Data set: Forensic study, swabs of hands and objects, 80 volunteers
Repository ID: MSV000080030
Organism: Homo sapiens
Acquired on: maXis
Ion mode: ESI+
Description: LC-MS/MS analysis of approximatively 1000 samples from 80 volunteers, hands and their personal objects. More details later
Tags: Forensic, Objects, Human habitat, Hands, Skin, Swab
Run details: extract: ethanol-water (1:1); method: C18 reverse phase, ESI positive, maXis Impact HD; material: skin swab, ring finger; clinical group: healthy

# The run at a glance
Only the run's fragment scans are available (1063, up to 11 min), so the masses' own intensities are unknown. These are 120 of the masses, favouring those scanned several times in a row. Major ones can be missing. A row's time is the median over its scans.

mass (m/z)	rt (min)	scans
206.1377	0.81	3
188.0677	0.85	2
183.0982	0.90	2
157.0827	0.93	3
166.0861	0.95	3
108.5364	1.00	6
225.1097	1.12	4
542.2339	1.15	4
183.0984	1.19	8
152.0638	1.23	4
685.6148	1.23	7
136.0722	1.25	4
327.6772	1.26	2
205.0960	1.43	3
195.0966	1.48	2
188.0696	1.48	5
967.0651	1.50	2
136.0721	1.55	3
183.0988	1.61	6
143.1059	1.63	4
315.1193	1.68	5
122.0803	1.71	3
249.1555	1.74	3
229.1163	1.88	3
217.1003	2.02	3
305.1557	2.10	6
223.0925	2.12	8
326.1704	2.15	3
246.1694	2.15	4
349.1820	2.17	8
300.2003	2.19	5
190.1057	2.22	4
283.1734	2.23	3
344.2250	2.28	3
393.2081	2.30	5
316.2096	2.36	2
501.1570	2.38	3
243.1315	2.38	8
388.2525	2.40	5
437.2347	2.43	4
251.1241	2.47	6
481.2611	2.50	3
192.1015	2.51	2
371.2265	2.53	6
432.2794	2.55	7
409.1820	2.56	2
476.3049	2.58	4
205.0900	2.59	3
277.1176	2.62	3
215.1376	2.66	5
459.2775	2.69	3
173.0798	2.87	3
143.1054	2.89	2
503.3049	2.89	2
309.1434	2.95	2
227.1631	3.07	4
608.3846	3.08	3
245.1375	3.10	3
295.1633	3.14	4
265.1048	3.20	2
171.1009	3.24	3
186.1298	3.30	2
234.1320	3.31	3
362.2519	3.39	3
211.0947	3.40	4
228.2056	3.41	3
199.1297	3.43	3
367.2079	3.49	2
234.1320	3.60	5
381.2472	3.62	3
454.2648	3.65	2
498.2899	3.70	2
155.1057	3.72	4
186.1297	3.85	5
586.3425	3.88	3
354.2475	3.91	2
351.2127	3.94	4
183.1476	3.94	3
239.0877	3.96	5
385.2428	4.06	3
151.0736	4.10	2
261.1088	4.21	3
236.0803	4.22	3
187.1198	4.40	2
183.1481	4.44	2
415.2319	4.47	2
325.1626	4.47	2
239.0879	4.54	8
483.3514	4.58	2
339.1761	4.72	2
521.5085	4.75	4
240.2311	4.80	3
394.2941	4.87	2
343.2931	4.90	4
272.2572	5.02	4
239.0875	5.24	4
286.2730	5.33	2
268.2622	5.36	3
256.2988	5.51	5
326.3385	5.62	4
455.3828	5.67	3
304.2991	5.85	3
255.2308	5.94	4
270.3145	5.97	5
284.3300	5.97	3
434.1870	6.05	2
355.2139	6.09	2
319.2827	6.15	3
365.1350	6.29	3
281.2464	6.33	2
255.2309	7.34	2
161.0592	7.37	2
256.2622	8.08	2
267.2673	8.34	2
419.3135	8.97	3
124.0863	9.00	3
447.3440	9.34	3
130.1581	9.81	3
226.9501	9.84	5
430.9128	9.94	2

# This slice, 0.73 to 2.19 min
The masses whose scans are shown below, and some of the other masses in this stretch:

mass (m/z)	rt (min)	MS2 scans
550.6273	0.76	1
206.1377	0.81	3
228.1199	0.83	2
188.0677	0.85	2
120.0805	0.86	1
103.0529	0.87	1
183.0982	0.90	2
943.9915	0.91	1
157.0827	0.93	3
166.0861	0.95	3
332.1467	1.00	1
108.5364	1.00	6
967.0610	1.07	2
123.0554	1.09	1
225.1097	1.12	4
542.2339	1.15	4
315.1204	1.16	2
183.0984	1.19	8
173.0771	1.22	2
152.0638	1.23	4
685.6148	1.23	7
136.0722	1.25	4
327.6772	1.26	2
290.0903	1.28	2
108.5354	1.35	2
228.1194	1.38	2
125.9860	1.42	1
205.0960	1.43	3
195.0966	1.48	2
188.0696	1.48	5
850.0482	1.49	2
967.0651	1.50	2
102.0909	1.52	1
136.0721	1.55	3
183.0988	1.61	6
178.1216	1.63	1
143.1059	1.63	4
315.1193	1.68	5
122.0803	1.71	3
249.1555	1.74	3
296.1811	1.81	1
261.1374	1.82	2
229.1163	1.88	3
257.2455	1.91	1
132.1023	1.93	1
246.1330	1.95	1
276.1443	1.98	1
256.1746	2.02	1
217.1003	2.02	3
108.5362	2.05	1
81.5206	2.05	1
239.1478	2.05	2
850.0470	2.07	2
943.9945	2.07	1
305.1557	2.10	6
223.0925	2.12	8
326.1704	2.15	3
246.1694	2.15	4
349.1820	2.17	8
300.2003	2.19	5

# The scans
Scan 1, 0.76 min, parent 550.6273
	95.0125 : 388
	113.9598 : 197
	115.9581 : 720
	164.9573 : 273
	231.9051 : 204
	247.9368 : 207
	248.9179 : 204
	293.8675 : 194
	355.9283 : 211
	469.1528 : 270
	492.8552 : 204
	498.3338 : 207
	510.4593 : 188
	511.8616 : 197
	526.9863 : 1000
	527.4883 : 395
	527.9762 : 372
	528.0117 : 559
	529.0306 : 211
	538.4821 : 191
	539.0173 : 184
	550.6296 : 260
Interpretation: Best ion formula, uncertain: C38H80N+. Some main peaks are unassigned, so the spectrum may be mixed.

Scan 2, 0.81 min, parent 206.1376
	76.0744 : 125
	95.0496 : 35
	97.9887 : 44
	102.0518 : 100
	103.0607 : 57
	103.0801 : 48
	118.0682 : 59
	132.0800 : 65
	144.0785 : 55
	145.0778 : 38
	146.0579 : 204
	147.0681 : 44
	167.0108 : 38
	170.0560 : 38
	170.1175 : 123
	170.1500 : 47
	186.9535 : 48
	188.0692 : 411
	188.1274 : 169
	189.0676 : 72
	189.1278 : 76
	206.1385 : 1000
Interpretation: The ion is C9H20NO4+.

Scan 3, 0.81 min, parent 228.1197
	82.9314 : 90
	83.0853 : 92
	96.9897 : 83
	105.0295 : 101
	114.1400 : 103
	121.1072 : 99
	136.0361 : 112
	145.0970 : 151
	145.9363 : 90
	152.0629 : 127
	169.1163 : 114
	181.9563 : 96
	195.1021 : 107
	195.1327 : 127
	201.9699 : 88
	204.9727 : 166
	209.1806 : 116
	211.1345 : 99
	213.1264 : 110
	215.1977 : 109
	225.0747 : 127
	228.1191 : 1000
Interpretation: The ion is C9H19NNaO4+. This ion alone may not settle the call. Some main peaks are unassigned, so the spectrum may be mixed.

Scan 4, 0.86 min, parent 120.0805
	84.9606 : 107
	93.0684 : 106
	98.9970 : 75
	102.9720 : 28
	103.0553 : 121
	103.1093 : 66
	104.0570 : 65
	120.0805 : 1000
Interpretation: The ion is C8H10N+. A better scan would help confirm this.

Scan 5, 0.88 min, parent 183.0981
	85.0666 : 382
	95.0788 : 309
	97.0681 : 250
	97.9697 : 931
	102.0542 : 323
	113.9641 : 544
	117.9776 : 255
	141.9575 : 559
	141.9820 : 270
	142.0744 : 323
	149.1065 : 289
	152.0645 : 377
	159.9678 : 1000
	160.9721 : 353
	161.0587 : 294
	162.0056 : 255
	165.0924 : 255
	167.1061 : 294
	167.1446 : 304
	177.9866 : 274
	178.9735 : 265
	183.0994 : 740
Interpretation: No confident formula. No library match.

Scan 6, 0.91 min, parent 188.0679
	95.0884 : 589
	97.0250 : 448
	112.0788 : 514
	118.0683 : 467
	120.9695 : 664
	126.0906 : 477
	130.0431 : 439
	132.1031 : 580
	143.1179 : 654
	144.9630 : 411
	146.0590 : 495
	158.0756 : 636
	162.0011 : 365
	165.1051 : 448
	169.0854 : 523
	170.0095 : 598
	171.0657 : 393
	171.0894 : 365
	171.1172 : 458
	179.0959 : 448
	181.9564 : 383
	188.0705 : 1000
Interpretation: No confident formula. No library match.

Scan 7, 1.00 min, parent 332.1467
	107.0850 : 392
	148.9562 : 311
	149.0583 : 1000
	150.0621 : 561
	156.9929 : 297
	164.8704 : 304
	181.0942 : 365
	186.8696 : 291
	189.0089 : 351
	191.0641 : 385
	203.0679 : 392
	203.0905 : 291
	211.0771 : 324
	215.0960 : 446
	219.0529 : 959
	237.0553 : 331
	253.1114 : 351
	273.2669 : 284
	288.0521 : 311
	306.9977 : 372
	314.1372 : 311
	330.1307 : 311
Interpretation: Losses from the precursor: H2O to 314.1372. Fragments with one fitting formula: 107.0850 C8H11+. No confident formula. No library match.

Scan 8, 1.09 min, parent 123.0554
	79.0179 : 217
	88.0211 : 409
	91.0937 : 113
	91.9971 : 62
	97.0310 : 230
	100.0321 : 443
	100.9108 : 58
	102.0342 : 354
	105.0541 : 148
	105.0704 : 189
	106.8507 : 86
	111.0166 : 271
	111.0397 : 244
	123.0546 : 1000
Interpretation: Best ion formula, uncertain: C6H7N2O+.

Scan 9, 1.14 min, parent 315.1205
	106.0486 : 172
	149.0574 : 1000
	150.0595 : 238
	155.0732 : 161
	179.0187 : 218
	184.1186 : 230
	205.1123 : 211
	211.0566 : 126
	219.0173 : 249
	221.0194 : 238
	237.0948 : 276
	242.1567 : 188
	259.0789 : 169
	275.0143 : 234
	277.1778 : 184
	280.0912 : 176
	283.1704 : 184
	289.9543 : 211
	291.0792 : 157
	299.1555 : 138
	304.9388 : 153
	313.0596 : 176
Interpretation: Best ion formula, uncertain: C18H19O5+. A better scan would help confirm this. Some main peaks are unassigned, so the spectrum may be mixed.

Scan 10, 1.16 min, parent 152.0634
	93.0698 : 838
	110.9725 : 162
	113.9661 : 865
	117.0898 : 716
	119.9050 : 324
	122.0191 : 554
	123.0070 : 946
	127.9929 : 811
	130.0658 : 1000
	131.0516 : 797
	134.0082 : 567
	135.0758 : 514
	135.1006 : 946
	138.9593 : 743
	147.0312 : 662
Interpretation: Fragments with one fitting formula: 93.0698 C7H9+. No confident formula. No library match.

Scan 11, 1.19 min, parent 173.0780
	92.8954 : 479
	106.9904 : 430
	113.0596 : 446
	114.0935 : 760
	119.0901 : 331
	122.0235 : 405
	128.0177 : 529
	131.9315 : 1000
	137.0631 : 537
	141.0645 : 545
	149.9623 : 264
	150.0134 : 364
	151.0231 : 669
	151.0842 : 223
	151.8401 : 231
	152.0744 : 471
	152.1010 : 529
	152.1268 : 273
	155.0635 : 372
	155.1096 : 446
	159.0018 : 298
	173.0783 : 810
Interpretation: Best ion formula, uncertain: C6H14NaO4+. The call may need more than this one scan. Some main peaks are unassigned, so the spectrum may be mixed.

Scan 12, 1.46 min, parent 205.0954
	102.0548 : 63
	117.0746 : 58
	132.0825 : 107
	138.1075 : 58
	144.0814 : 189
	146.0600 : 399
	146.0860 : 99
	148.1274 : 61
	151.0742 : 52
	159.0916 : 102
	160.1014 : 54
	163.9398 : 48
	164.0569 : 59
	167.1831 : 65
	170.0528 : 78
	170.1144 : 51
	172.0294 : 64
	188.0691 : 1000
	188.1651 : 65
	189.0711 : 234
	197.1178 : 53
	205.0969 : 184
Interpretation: [M+H]+ of C11H12N2O2, probably Tryptophan, NC(Cc1c[nH]c2ccccc12)C(=O)O. Class: Indoles and derivatives.
Assigned peaks: 205.0969: C11H13N2O2+ precursor; 188.0691: C11H10NO2+ loss of NH3; 159.0916: C10H11N2+ tryptophan immonium; 151.0742: C9H11O2+ loss of C2H2N2; 146.0600: C9H8NO+ loss of C2H5NO; 144.0814: C10H10N+ loss of CH3NO2; 102.0548: C4H8NO2+ loss of C7H5N
Ranked candidates for C11H12N2O2 [M+H]+: Tryptophan, NC(Cc1c[nH]c2ccccc12)C(=O)O (0.70); something else (0.30)

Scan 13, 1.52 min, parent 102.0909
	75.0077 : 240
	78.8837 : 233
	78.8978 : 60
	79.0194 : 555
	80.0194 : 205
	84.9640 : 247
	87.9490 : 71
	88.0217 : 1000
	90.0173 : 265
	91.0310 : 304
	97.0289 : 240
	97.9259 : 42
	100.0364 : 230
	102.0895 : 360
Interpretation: Best ion formula, uncertain: C5H12NO+. Some main peaks are unassigned, so the spectrum may be mixed.

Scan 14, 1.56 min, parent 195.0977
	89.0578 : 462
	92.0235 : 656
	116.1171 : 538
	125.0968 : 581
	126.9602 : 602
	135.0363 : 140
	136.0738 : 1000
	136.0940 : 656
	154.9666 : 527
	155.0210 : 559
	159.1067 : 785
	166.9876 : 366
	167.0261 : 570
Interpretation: Fragments with one fitting formula: 116.1171 C5H14N3+, 92.0235 C4H2N3+. No confident formula. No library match.

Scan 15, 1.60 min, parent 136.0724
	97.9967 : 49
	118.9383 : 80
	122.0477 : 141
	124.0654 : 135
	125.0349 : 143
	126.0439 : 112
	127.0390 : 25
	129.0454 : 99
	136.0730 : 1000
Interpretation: Best ion formula, uncertain: C6H11NNaO+. A better scan would help confirm this.

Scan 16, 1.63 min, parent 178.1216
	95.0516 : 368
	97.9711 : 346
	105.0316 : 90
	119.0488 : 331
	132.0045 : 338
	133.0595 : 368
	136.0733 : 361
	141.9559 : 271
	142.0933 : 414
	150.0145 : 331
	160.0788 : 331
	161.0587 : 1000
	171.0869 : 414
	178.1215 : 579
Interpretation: Best ion formula, uncertain: C11H16NO+. A better scan would help confirm this. Some main peaks are unassigned, so the spectrum may be mixed.

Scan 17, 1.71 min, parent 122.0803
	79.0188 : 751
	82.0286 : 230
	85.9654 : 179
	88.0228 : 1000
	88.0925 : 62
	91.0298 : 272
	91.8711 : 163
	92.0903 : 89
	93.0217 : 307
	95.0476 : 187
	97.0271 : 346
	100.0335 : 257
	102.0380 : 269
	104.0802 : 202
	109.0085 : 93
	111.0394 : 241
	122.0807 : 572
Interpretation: Best ion formula, uncertain: C4H12NO3+. A better scan would help confirm this. Some main peaks are unassigned, so the spectrum may be mixed.

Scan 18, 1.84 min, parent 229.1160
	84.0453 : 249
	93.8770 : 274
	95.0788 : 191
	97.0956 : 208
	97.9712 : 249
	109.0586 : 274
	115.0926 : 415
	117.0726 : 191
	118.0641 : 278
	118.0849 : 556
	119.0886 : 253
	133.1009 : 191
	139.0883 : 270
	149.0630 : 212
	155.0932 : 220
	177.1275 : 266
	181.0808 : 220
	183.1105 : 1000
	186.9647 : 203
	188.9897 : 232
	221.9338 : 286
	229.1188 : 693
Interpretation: The ion is C10H17N2O4+. A better scan would help confirm this.

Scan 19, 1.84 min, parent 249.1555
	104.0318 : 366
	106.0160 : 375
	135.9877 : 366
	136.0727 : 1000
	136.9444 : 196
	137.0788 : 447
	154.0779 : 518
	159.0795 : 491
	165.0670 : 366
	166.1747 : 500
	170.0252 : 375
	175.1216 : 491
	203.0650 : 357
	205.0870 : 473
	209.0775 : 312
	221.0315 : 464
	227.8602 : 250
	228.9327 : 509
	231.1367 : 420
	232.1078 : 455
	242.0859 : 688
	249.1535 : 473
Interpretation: Best ion formula, uncertain: C12H22N2NaO2+. This ion alone may not settle the call. Some main peaks are unassigned, so the spectrum may be mixed.

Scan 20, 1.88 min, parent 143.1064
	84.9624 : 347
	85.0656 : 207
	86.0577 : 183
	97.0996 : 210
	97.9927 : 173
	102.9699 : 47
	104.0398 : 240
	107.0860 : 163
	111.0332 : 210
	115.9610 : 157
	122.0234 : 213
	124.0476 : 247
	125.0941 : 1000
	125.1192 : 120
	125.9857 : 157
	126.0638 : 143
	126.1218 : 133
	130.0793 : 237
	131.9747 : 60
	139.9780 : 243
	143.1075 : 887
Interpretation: The ion is C8H15O2+.

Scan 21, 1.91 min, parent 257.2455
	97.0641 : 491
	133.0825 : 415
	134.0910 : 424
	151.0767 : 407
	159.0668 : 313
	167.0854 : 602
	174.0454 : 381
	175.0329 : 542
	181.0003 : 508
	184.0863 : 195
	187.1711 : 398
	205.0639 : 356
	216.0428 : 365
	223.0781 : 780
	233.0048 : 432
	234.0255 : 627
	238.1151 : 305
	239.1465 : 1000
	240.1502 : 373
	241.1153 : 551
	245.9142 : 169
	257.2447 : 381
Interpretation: Best ion formula, uncertain: C16H33O2+. A better scan would help confirm this. Some main peaks are unassigned, so the spectrum may be mixed.

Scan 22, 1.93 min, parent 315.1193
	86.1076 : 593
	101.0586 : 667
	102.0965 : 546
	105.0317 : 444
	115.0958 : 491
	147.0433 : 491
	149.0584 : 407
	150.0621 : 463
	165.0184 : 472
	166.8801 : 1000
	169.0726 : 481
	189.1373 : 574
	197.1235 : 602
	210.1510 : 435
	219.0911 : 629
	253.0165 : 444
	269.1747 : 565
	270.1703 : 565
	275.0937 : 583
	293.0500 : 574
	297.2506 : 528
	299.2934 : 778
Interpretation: Best ion formula, uncertain: C18H19O5+. A better scan would help confirm this. Some main peaks are unassigned, so the spectrum may be mixed.

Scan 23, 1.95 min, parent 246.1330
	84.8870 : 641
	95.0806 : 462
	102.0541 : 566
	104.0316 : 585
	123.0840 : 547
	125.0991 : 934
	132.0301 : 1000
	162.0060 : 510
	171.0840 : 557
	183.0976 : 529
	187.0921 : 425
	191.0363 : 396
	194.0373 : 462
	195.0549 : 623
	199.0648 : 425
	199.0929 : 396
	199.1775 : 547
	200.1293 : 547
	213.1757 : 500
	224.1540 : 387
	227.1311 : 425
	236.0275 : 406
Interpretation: Best ion formula, uncertain: C11H20NO5+. Some main peaks are unassigned, so the spectrum may be mixed.

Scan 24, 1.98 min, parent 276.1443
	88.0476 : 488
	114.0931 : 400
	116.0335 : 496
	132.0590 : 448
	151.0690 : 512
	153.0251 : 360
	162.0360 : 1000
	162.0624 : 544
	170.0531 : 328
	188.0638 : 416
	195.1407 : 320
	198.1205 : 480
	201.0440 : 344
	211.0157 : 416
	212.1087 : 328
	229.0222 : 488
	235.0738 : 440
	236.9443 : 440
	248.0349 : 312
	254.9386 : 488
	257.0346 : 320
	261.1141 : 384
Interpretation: Losses from the precursor: C6H10O5 to 114.0931. Fragments with one fitting formula: 116.0335 C4H6NO3+. No confident formula. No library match.

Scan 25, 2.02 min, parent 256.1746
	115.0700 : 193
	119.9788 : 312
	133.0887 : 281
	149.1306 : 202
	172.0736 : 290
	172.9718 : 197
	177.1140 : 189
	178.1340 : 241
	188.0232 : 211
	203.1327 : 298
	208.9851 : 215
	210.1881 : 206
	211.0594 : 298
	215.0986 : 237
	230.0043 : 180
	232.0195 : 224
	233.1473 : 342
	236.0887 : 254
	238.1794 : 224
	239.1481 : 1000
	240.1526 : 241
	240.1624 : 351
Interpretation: Best ion formula, uncertain: C10H26NO6+. A better scan would help confirm this. Some main peaks are unassigned, so the spectrum may be mixed.

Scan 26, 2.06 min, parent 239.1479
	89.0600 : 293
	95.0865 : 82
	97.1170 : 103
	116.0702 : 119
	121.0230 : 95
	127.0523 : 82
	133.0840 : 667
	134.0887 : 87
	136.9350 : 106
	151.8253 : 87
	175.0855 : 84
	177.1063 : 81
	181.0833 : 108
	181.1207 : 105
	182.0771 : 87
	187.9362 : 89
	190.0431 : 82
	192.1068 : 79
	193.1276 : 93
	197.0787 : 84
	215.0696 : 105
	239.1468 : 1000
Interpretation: The ion is C10H23O6+. A better scan would help confirm this.

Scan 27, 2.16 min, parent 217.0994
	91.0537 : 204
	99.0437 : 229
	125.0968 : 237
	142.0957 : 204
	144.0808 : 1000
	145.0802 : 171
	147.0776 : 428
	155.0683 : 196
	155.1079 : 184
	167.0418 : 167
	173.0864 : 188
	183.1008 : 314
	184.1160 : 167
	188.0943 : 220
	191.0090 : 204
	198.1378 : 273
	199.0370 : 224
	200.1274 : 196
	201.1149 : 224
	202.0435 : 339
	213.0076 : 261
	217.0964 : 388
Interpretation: Fragments with one fitting formula: 125.0968 C8H13O+, 91.0537 C7H7+. Often a marker: 91.0537 (benzyl or tropylium); isomers are possible. No confident formula. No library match.

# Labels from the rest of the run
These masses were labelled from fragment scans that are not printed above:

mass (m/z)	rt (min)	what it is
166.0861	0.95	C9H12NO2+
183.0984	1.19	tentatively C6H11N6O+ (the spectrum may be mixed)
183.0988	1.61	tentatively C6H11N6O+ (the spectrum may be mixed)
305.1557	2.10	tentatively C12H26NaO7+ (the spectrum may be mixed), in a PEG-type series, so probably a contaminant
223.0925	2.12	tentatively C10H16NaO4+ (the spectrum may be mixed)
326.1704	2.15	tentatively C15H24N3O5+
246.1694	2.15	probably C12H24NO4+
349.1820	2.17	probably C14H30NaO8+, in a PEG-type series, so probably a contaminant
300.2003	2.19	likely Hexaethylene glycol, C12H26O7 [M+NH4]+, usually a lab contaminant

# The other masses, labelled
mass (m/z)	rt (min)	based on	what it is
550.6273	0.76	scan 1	tentatively C38H80N+ (the spectrum may be mixed)
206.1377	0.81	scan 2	probably C9H20NO4+
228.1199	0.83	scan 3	probably C9H19NNaO4+ (the spectrum may be mixed)
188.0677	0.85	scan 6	unknown
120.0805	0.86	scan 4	probably C8H10N+
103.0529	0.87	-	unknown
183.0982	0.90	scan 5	unknown
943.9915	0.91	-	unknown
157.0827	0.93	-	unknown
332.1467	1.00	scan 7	unknown
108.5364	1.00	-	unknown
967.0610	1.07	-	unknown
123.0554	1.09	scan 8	tentatively C6H7N2O+
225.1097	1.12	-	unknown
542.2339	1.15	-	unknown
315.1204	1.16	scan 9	tentatively C18H19O5+ (the spectrum may be mixed)
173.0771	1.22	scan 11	tentatively C6H14NaO4+ (the spectrum may be mixed)
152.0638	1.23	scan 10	unknown
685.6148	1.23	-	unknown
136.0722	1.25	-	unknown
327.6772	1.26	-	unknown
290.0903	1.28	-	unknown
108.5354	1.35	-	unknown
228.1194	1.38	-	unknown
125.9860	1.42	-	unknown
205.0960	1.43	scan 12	likely Tryptophan, C11H12N2O2 [M+H]+
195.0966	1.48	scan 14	unknown
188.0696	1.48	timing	probably [M+H-NH3]+ of the molecule that gives 205.0960 (likely Tryptophan)
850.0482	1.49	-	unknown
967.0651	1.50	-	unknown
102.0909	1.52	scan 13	tentatively C5H12NO+ (the spectrum may be mixed)
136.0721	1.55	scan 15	tentatively C6H11NNaO+
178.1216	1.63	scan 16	tentatively C11H16NO+ (the spectrum may be mixed)
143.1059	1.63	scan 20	probably C8H15O2+
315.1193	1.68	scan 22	tentatively C18H19O5+ (the spectrum may be mixed)
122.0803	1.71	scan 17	tentatively C4H12NO3+ (the spectrum may be mixed)
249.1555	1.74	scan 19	tentatively C12H22N2NaO2+ (the spectrum may be mixed)
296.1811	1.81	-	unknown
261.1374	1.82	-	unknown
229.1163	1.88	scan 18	probably C10H17N2O4+
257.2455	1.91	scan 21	tentatively C16H33O2+ (the spectrum may be mixed)
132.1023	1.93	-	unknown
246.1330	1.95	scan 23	tentatively C11H20NO5+ (the spectrum may be mixed)
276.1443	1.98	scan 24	unknown
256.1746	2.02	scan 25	tentatively C10H26NO6+ (the spectrum may be mixed), in a PEG-type series, so probably a contaminant
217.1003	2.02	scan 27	unknown
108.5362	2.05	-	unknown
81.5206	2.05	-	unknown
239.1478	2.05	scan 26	probably C10H23O6+, in a PEG-type series, so probably a contaminant
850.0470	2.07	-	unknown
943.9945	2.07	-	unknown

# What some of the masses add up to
- At 1.43 min, 2 masses probably come from one molecule, likely Tryptophan (C11H12N2O2): 205.0960 [M+H]+ and 188.0696 [M+H-NH3]+.